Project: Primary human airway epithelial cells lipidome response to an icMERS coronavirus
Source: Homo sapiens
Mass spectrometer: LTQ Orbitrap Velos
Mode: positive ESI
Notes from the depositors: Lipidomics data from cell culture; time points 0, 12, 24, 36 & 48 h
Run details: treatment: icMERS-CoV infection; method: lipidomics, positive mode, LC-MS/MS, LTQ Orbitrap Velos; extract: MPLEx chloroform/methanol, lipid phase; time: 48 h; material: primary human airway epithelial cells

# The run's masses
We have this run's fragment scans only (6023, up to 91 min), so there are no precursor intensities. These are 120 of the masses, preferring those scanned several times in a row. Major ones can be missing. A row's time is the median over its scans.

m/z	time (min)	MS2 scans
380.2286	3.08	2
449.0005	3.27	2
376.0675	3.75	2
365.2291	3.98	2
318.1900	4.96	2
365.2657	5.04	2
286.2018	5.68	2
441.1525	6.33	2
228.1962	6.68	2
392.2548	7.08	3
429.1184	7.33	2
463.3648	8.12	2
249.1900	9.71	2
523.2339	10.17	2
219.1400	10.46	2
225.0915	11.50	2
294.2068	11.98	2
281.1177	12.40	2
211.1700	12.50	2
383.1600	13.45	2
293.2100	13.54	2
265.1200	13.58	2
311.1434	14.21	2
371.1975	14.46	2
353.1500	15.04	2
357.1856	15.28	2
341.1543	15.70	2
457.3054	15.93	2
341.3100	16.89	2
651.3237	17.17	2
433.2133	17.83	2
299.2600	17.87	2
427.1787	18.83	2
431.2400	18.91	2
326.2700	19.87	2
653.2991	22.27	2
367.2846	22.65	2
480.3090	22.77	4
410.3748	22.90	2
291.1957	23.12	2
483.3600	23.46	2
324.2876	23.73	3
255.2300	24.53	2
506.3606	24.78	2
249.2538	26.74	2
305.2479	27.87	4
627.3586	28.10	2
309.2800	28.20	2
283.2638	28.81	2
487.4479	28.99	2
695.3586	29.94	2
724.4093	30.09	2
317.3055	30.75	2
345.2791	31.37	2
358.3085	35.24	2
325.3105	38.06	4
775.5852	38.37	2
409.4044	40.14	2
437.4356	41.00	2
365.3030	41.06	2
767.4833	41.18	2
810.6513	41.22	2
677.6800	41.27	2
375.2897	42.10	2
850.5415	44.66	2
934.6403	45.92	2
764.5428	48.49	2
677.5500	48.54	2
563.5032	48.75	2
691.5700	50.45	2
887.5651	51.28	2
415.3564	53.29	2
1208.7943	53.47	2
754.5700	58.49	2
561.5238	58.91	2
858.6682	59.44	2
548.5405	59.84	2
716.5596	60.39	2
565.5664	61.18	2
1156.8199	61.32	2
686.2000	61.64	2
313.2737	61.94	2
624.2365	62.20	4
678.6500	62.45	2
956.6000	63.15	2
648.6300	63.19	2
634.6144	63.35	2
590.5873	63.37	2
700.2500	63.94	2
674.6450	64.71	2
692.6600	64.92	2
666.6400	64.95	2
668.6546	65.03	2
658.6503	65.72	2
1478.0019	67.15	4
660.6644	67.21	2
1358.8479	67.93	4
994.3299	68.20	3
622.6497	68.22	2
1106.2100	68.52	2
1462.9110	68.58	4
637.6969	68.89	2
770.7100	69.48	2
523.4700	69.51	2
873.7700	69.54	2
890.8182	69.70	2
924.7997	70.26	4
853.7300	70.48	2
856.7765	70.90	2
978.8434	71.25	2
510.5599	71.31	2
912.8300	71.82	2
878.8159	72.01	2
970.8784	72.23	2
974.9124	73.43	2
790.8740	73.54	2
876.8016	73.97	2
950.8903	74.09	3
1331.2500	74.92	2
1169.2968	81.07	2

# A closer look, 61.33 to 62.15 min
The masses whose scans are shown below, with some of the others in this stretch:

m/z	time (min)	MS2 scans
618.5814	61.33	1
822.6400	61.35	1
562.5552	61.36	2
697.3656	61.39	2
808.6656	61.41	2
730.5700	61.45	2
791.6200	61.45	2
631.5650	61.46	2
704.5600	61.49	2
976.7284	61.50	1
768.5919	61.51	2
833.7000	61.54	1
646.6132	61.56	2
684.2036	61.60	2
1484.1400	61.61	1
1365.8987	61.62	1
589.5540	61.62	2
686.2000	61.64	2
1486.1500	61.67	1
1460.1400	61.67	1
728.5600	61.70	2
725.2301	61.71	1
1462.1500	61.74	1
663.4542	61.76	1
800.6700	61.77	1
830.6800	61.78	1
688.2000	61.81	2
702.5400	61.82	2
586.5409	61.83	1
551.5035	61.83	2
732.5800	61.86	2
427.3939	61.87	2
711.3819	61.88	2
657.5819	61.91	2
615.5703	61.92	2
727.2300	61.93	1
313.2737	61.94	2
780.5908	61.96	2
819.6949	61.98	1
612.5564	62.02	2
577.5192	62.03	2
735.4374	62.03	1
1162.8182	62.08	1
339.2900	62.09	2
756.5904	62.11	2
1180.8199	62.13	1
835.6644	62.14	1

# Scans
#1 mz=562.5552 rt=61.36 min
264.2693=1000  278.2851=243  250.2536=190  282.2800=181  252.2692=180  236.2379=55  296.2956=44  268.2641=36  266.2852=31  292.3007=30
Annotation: ceramide; Cer 18:1;O2/19:0; C37H73NO3; [M+H-H2O]+. Double-bond positions are not determined.
Peak assignments: 236.2379 C16H30N+; 250.2536 C17H32N+; 252.2692 C17H34N+; 264.2693 C18H34N+; 278.2851 C19H36N+; 282.2800 C18H36NO+; 296.2956 C19H38NO+

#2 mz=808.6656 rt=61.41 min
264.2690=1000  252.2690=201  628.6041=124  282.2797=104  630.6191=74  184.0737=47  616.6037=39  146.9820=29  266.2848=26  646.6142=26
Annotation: [M+H]+ of HexCer 18:1;O2/24:2, C48H89NO8 (rule-based lipid annotation). Double-bond positions are not determined.
Peak assignments: 252.2690 C17H34N+; 264.2690 C18H34N+; 282.2797 C18H36NO+; 628.6041 C42H78NO2+; 630.6191 C42H80NO2+

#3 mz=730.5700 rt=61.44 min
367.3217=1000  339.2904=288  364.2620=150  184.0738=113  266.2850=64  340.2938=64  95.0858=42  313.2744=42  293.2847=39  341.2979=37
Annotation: Ion formula C41H81NO7P+; adduct and structure open. (p = 0.99). Likely class: Glycerophospholipids.
Peak assignments: 95.0858 C7H11+; 184.0738 C5H15NO4P+; 266.2850 C18H36N+; 313.2744 C19H37O3+; 339.2904 C21H39O3+; 364.2620 C18H39NO4P+; 367.3217 C23H43O3+

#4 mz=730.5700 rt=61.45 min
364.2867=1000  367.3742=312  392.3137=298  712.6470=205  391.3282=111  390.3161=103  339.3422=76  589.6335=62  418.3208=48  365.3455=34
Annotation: Ion formula C41H81NO7P+; adduct and structure open. (p = 0.96). Likely class: Glycerophospholipids. This scan alone may not settle the call.
Peak assignments: 364.2867 C22H38NO3+; 390.3161 C28H40N+

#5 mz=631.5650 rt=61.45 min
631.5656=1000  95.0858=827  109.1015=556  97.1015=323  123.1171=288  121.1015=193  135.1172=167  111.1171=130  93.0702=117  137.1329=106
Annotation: Tentative composition C41H75O4+.
Peak assignments: 93.0702 C7H9+; 95.0858 C7H11+; 97.1015 C7H13+; 109.1015 C8H13+; 111.1171 C8H15+; 121.1015 C9H13+; 123.1171 C9H15+; 135.1172 C10H15+; 137.1329 C10H17+; 631.5656 C41H75O4+ precursor

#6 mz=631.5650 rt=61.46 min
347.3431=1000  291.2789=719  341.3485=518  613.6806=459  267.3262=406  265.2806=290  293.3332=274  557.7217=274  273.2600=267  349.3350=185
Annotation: Ion formula C41H75O4+; adduct and structure open. This scan alone may not settle the call.

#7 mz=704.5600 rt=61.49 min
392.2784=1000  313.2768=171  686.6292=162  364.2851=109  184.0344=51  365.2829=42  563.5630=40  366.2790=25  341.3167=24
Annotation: Ion formula C39H79NO7P+; adduct and structure open. This scan alone may not settle the call.

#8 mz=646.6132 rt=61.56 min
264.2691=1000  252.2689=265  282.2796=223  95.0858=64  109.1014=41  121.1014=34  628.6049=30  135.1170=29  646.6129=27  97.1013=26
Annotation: Fragments are those of a ceramide. Mass fits Cer 18:1;O2/24:2, C42H79NO3, as [M+H]+.
Peak assignments: 95.0858 C7H11+; 109.1014 C8H13+; 252.2689 C17H34N+; 264.2691 C18H34N+; 282.2796 C18H36NO+; 646.6129 C42H80NO3+ precursor

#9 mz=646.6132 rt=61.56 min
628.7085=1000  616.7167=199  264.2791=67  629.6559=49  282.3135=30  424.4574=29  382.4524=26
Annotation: Ion formula C42H80NO3+; adduct and structure open. This scan alone may not settle the call. Much of the strong signal is not assigned to this ion.

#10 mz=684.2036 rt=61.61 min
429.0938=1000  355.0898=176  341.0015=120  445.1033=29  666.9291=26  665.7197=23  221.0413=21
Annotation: Likely siloxane background ion. This scan alone may not settle the call. (p = 0.93)

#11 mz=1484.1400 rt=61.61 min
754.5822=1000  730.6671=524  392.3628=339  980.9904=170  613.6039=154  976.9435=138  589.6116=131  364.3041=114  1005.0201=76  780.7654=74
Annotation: Tentative composition C84H161N2O14P2+. This ion alone may not settle the call. Much of the strong signal is not assigned to this ion.

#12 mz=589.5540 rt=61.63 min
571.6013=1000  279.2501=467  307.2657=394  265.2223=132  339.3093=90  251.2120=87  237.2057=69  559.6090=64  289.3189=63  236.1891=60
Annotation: Ion formula C39H73O3+; adduct and structure open. This scan alone may not settle the call. Much of the strong signal is not assigned to this ion.

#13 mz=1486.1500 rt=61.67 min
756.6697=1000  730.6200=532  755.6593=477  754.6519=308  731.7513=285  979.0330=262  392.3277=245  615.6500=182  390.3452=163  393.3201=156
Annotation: Tentative composition C82H164N2NaO14P2+. This ion alone may not settle the call. Much of the strong signal is not assigned to this ion.

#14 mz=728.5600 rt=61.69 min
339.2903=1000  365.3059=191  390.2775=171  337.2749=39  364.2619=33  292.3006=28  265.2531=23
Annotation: Likely formula C41H78NO7P ([M+H]+, ion C41H79NO7P+). (p = 0.96).
Peak assignments: 339.2903 C21H39O3+; 365.3059 C23H41O3+; 390.2775 C20H41NO4P+

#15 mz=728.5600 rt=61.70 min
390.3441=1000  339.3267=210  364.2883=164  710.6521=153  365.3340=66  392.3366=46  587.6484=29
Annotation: Ion formula C41H79NO7P+; adduct and structure open. This scan alone may not settle the call.

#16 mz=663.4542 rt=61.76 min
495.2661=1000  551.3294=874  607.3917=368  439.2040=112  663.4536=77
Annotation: Likely Tris(2,4-di-tert-butylphenyl)phosphate, CC(C)(C)c1ccc(OP(=O)(Oc2ccc(C(C)(C)C)cc2C(C)(C)C)Oc2ccc(C(C)(C)C)cc2C(C)(C)C)c(C(C)(C)C)c1 (C42H63O4P, [M+H]+). (p = 0.80). Likely class: Organic phosphoric acids and derivatives.
Peak assignments: 439.2040 C26H32O4P+; 495.2661 C30H40O4P+; 551.3294 C34H48O4P+; 607.3917 C38H56O4P+ (C4H8 lost); 663.4536 C42H64O4P+ precursor
Ranked candidates for C42H63O4P [M+H]+: Tris(2,4-di-tert-butylphenyl)phosphate, CC(C)(C)c1ccc(OP(=O)(Oc2ccc(C(C)(C)C)cc2C(C)(C)C)Oc2ccc(C(C)(C)C)cc2C(C)(C)C)c(C(C)(C)C)c1 (80%); tris(3,5-ditert-butylphenyl) phosphate, CC(C)(C)c1cc(OP(=O)(Oc2cc(C(C)(C)C)cc(C(C)(C)C)c2)Oc2cc(C(C)(C)C)cc(C(C)(C)C)c2)cc(C(C)(C)C)c1 (4%); not listed (16%)

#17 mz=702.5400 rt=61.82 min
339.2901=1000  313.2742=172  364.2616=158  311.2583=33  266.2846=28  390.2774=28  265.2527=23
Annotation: Likely formula C39H76NO7P ([M+H]+, ion C39H77NO7P+). (p = 0.98).
Peak assignments: 313.2742 C19H37O3+; 339.2901 C21H39O3+; 364.2616 C18H39NO4P+

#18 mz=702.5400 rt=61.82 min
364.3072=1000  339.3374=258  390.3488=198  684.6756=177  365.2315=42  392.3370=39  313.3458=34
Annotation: Ion formula C39H77NO7P+; adduct and structure open. This scan alone may not settle the call.

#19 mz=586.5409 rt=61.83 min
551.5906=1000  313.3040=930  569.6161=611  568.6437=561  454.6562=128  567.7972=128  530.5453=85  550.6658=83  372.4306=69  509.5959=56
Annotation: Tentative composition C35H72NO5+. This scan alone may not settle the call. Much of the strong signal is not assigned to this ion.

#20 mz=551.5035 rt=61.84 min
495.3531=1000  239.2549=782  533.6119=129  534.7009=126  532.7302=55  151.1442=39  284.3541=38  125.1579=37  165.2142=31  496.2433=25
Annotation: Ion formula C35H67O4+; adduct and structure open. This scan alone may not settle the call.

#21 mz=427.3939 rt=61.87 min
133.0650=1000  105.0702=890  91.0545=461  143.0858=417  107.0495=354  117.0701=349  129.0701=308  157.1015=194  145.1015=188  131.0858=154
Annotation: Ion formula C30H51O+; adduct and structure open. (p = 0.96).
Peak assignments: 91.0545 C7H7+; 105.0702 C8H9+; 107.0495 C7H7O+; 117.0701 C9H9+; 129.0701 C10H9+; 131.0858 C10H11+; 133.0650 C9H9O+; 143.0858 C11H11+; 145.1015 C11H13+; 157.1015 C12H13+

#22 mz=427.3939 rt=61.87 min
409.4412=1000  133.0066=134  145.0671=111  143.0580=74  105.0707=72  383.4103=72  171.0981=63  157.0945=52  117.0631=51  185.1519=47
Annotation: Ion formula C30H51O+; adduct and structure open. This scan alone may not settle the call. Much of the strong signal is not assigned to this ion.

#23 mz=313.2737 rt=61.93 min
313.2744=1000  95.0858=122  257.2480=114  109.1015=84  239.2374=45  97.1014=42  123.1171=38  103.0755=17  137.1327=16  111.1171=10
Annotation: Ion formula C19H37O3+; adduct and structure open. (p = 1.00). Likely class: Glycerolipids.
Peak assignments: 95.0858 C7H11+; 97.1014 C7H13+; 103.0755 C5H11O2+; 109.1015 C8H13+; 111.1171 C8H15+; 123.1171 C9H15+; 137.1327 C10H17+; 239.2374 C16H31O+ (C3H6O2 lost); 257.2480 C16H33O2+ (C3H4O lost); 313.2744 C19H37O3+ precursor

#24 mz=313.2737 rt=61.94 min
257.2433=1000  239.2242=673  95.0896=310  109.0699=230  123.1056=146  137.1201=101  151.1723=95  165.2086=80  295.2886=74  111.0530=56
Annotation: Tentative composition C19H37O3+. Much of the strong signal is not assigned to this ion.

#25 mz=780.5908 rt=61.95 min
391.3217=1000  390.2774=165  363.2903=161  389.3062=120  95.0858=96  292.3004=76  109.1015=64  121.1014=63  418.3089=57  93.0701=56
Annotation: Likely formula C45H82NO7P ([M+H]+, ion C45H83NO7P+). (p = 0.96). Likely class: Glycerophospholipids.
Peak assignments: 93.0701 C7H9+; 95.0858 C7H11+; 109.1015 C8H13+; 121.1014 C9H13+; 292.3004 C20H38N+; 363.2903 C23H39O3+; 389.3062 C25H41O3+; 390.2774 C20H41NO4P+; 391.3217 C25H43O3+

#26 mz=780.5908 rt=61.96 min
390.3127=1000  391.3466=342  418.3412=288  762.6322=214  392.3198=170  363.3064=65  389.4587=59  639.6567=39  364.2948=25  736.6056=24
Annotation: Tentative composition C45H83NO7P+. (p = 0.77). Likely class: Glycerophospholipids.
Peak assignments: 363.3064 C27H39+; 390.3127 C21H45NO3P+; 391.3466 C25H45NO2+•

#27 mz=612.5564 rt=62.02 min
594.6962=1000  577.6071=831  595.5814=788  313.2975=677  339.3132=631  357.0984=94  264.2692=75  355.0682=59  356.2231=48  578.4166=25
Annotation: Tentative composition C37H74NO5+. Much of the strong signal is not assigned to this ion.

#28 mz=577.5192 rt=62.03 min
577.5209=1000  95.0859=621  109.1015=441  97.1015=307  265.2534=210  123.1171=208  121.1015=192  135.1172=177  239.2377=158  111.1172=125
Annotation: Ion formula C37H69O4+; adduct and structure open. (p = 1.00).
Peak assignments: 95.0859 C7H11+; 97.1015 C7H13+; 109.1015 C8H13+; 111.1172 C8H15+; 121.1015 C9H13+; 123.1171 C9H15+; 135.1172 C10H15+; 239.2377 C16H31O+; 265.2534 C18H33O+; 577.5209 C37H69O4+ precursor

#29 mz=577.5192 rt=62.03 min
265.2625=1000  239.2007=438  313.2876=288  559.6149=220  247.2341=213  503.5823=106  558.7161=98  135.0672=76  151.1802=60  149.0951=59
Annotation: Ion formula C37H69O4+; adduct and structure open. This scan alone may not settle the call.

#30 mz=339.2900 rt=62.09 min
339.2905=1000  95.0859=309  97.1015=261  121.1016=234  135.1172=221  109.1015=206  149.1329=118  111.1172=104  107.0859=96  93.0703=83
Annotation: Ion formula C21H39O3+; adduct and structure open. (p = 1.00).
Peak assignments: 93.0703 C7H9+; 95.0859 C7H11+; 97.1015 C7H13+; 107.0859 C8H11+; 109.1015 C8H13+; 111.1172 C8H15+; 121.1016 C9H13+; 135.1172 C10H15+; 149.1329 C11H17+; 339.2905 C21H39O3+ precursor

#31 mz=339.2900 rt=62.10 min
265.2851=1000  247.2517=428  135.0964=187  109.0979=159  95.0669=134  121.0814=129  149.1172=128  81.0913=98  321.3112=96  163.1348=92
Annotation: Ion formula C21H39O3+; adduct and structure open. This scan alone may not settle the call. Much of the strong signal is not assigned to this ion.

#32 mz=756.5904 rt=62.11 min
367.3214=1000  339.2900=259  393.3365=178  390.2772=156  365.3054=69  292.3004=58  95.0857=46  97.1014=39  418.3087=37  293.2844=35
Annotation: Ion formula C43H83NO7P+; adduct and structure open. (p = 0.98). Likely class: Glycerophospholipids.
Peak assignments: 95.0857 C7H11+; 292.3004 C20H38N+; 339.2900 C21H39O3+; 365.3054 C23H41O3+; 367.3214 C23H43O3+; 390.2772 C20H41NO4P+; 393.3365 C25H45O3+

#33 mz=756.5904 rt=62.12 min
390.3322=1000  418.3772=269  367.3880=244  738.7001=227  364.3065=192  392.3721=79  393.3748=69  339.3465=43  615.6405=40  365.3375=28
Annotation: Ion formula C43H83NO7P+; adduct and structure open. This scan alone may not settle the call.

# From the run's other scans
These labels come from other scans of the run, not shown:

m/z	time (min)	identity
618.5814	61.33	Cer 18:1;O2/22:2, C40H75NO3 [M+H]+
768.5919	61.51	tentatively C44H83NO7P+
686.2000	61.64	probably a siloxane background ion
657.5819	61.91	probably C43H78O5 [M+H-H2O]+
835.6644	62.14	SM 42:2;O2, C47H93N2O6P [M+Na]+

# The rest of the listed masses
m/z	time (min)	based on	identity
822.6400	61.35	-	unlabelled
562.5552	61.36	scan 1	Cer 18:1;O2/19:0, C37H73NO3 [M+H-H2O]+
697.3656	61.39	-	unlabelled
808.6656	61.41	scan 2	HexCer 18:1;O2/24:2, C48H89NO8 [M+H]+
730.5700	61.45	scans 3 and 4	C41H81NO7P+
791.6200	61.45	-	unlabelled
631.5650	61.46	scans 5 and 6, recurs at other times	tentatively C41H75O4+ (perhaps background, or a peak's tail)
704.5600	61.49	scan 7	probably C39H79NO7P+
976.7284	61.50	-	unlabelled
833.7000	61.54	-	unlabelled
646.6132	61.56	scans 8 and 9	Cer 18:1;O2/24:2, C42H79NO3 [M+H]+
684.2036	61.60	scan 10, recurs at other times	probably a siloxane background ion (perhaps background, or a peak's tail)
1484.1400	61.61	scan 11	tentatively C84H161N2O14P2+ (the spectrum may be mixed)
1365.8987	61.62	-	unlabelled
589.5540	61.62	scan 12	probably C39H73O3+ (the spectrum may be mixed)
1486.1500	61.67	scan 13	tentatively C82H164N2NaO14P2+ (the spectrum may be mixed)
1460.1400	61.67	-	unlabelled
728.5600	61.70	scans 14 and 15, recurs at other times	probably C41H78NO7P [M+H]+ (perhaps background, or a peak's tail)
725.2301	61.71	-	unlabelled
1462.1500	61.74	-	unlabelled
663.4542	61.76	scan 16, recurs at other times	likely Tris(2,4-di-tert-butylphenyl)phosphate, C42H63O4P [M+H]+, usually a lab contaminant (perhaps background, or a peak's tail)
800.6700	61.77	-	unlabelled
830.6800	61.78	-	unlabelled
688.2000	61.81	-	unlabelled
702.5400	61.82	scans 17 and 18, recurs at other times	probably C39H76NO7P [M+H]+ (perhaps background, or a peak's tail)
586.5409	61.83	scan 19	tentatively C35H72NO5+ (the spectrum may be mixed)
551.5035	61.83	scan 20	probably C35H67O4+
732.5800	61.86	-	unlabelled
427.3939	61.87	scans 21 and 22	C30H51O+
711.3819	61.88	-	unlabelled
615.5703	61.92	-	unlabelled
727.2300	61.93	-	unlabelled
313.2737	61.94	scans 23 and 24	C19H37O3+
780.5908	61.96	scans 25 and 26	probably C45H82NO7P [M+H]+
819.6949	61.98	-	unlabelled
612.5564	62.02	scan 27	tentatively C37H74NO5+ (the spectrum may be mixed)
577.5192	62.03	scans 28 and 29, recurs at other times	C37H69O4+ (perhaps background, or a peak's tail)
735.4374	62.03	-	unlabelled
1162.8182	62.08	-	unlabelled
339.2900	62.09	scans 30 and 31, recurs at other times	C21H39O3+ (perhaps background, or a peak's tail)
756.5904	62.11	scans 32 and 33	C43H83NO7P+
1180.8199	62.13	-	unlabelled